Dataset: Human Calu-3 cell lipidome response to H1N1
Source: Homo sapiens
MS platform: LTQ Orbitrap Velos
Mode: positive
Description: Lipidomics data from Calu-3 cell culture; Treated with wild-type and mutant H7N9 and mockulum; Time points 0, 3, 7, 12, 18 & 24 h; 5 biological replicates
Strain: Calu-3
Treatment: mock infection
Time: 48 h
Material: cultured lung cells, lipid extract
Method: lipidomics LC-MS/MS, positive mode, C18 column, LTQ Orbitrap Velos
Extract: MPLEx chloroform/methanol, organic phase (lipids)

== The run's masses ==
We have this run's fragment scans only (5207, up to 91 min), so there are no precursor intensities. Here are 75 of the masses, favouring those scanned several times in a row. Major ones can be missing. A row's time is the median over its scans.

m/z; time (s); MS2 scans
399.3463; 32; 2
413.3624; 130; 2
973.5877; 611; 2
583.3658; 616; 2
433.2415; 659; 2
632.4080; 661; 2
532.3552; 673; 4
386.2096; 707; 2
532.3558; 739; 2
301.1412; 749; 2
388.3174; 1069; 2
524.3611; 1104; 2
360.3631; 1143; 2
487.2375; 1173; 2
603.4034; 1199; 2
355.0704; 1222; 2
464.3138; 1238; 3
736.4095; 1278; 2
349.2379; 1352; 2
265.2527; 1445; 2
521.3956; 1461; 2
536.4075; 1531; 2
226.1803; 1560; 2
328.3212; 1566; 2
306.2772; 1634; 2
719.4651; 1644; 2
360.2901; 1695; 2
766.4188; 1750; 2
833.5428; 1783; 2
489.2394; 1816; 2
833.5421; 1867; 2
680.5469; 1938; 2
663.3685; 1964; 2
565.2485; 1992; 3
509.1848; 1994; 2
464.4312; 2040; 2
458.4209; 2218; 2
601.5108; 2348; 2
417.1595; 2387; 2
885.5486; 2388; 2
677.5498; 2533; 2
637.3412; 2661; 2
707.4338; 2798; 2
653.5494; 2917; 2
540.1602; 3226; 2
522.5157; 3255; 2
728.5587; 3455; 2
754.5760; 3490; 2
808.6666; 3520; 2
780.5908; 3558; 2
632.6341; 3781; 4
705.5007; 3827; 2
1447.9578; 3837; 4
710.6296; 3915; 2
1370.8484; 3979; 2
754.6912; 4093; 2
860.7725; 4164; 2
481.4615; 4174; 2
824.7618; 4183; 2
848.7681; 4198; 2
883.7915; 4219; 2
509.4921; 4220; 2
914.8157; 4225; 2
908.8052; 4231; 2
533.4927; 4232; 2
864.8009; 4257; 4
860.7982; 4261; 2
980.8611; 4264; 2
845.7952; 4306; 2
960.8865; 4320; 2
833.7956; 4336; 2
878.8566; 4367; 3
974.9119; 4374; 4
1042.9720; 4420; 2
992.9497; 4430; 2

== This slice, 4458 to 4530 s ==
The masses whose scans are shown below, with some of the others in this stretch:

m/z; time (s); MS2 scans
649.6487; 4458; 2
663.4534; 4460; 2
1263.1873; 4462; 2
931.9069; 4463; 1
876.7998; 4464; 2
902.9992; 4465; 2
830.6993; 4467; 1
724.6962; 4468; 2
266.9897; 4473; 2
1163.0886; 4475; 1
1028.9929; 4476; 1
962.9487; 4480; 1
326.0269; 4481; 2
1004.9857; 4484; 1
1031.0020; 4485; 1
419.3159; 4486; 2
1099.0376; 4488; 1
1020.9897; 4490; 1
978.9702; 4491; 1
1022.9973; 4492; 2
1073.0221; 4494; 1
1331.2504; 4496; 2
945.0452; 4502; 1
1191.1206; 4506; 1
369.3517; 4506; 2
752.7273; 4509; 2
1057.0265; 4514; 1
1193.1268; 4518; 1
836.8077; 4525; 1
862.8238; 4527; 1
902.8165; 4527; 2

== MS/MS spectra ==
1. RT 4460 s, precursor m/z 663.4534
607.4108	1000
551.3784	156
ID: The ion is C42H64O4P+. A better scan would help confirm this.

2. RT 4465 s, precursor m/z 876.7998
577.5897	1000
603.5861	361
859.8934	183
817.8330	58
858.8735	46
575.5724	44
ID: Ion formula probably C55H106NO6+.
Peaks:
  577.5897 = C39H77O2+

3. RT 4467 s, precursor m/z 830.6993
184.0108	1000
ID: Ion formula probably C48H97NO7P+. A better scan would help confirm this. Much of the strong signal is not assigned to this ion.

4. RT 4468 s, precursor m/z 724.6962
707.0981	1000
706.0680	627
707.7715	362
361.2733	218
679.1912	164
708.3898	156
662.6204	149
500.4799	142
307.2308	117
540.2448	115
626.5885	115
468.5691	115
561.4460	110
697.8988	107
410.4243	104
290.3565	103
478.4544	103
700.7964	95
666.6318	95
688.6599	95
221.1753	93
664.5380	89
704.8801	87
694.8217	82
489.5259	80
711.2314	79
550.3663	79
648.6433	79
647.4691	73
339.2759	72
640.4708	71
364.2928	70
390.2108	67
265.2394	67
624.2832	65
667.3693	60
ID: Ion formula probably C49H90NO2+. A better scan would help confirm this.

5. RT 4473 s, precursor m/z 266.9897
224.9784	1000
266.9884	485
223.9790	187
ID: Likely inorganic or metal-containing ion.

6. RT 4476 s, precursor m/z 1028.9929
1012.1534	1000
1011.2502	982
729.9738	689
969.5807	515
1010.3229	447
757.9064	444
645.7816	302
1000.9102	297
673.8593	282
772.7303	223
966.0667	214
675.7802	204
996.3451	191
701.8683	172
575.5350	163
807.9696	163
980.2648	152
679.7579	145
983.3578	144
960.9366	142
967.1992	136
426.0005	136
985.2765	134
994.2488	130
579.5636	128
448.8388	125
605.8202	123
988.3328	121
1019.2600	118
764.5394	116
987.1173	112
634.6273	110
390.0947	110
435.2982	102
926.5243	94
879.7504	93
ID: Ion formula probably C67H130NO5+. A better scan would help confirm this.

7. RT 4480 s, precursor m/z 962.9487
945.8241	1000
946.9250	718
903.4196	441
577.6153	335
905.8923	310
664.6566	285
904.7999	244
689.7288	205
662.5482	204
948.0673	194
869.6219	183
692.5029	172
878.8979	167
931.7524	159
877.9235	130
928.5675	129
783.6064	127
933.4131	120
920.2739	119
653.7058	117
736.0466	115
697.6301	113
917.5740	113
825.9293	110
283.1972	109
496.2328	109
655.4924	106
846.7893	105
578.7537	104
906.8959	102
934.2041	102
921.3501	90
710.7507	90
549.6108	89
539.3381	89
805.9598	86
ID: Ion formula probably C62H124NO5+. A better scan would help confirm this.

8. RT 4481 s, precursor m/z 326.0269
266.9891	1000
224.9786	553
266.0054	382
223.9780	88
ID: Neutral losses: C2H4O2 to 266.0054. Ranked ion formulas (unconfirmed): C12H12N3O4S2+, score 0.50. Top candidate: [M+H]+ of C12H11N3O4S2. If C12H12N3O4S2+: assigned product ions: 266.9891 C10H7N2O3S2+, 266.0054 C10H8N3O2S2+, 224.9786 C8H5N2O2S2+. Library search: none.

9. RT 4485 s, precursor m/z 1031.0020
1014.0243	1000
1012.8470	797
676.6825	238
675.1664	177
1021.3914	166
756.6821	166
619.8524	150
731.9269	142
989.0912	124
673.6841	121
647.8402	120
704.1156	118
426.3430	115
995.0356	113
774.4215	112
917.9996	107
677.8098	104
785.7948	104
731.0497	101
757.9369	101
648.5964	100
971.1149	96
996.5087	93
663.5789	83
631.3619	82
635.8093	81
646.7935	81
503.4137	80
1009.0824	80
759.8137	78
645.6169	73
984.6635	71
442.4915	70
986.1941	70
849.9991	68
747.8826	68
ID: Ion formula probably C67H130NO5+. The selected precursor is its M+2 isotope peak.

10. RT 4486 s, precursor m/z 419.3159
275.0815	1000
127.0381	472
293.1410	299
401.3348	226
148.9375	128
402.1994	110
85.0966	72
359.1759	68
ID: Ion formula probably C26H43O4+. Much of the strong signal is not assigned to this ion.

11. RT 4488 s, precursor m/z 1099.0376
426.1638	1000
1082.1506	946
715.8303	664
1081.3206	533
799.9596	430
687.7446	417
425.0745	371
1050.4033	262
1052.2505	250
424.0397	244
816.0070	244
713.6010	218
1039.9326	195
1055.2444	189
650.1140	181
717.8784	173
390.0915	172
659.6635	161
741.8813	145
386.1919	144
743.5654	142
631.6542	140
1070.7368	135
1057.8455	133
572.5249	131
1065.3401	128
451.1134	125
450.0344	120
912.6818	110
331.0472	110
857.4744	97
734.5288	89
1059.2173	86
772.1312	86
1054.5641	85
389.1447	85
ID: Ion formula probably C71H136NO6+.

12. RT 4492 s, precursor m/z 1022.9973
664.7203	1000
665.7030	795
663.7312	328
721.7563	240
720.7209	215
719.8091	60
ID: The ion is C65H130NO6+. The selected precursor is its M+2 isotope peak.

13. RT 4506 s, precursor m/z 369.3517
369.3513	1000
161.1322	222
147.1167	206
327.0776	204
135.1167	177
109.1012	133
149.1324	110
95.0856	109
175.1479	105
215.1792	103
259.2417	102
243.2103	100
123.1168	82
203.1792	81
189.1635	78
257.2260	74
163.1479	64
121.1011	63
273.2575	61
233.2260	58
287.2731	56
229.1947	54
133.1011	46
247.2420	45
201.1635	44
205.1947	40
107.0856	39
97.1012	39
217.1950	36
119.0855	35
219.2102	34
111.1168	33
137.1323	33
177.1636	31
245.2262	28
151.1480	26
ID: [M+H-H2O]+ of C27H46O; a weak lead is Cholesterol, CC(C)CCCC(C)C1CCC2C3CC=C4CC(O)CCC4(C)C3CCC12C or something close to it.
Peaks:
  369.3513 = C27H45+ (precursor)
  287.2731 = C21H35+
  273.2575 = C20H33+
  259.2417 = C19H31+
  257.2260 = C19H29+
  247.2420 = C18H31+
  245.2262 = C18H29+
  243.2103 = C18H27+
  233.2260 = C17H29+
  229.1947 = C17H25+
  219.2102 = C16H27+
  217.1950 = C16H25+
  215.1792 = C16H23+
  205.1947 = C15H25+
  203.1792 = C15H23+
  201.1635 = C15H21+
  189.1635 = C14H21+
  177.1636 = C13H21+
  175.1479 = C13H19+
  163.1479 = C12H19+
  161.1322 = C12H17+
  151.1480 = C11H19+
  149.1324 = C11H17+
  147.1167 = C11H15+
  137.1323 = C10H17+
  135.1167 = C10H15+
  133.1011 = C10H13+
  123.1168 = C9H15+
  121.1011 = C9H13+
  119.0855 = C9H11+
  111.1168 = C8H15+
  109.1012 = C8H13+
  107.0856 = C8H11+
  97.1012 = C7H13+
  95.0856 = C7H11+
Candidates for C27H46O [M+H-H2O]+, with the chance of each:
  Cholesterol, CC(C)CCCC(C)C1CCC2C3CC=C4CC(O)CCC4(C)C3CCC12C: 0.31
  not listed: 0.69

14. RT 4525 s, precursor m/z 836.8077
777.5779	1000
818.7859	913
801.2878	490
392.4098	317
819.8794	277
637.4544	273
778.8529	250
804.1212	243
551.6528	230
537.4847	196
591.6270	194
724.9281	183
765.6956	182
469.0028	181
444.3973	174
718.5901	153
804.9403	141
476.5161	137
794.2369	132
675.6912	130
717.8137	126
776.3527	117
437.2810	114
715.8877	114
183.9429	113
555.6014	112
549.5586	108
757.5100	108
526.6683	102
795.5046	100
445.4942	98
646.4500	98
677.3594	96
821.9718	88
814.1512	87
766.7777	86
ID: Ion formula probably C53H106NO5+.

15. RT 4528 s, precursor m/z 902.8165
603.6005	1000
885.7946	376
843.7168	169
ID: Ion formula probably C57H108NO6+.

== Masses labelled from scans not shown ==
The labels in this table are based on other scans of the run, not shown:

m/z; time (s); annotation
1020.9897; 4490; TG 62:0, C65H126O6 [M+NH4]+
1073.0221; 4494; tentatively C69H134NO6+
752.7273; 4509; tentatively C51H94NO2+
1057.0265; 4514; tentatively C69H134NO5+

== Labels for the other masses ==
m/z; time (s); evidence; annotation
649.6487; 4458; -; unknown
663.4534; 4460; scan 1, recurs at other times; probably C42H64O4P+ (perhaps background, or a peak's tail)
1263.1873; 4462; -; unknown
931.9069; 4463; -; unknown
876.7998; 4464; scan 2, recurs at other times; tentatively C55H106NO6+ (perhaps background, or a peak's tail)
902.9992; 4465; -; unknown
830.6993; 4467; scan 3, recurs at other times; tentatively C48H97NO7P+ (the spectrum may be mixed) (perhaps background, or a peak's tail)
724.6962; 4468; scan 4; tentatively C49H90NO2+
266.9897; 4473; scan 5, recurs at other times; probably an inorganic or metal-containing ion (perhaps background, or a peak's tail)
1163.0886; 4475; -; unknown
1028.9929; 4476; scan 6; tentatively C67H130NO5+
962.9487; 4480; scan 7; tentatively C62H124NO5+
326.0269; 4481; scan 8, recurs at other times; unknown (perhaps background, or a peak's tail)
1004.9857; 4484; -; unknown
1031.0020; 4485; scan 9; perhaps an isotope peak of C67H130NO5+
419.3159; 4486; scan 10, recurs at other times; tentatively C26H43O4+ (the spectrum may be mixed) (perhaps background, or a peak's tail)
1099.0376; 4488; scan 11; tentatively C71H136NO6+
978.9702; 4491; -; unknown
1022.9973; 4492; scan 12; perhaps an isotope peak of C65H130NO6+
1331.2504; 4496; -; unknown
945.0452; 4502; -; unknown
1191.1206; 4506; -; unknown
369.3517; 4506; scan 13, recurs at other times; tentatively Cholesterol or an isomer, C27H46O [M+H-H2O]+ (perhaps background, or a peak's tail)
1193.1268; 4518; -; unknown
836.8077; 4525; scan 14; tentatively C53H106NO5+
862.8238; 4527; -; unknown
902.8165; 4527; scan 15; tentatively C57H108NO6+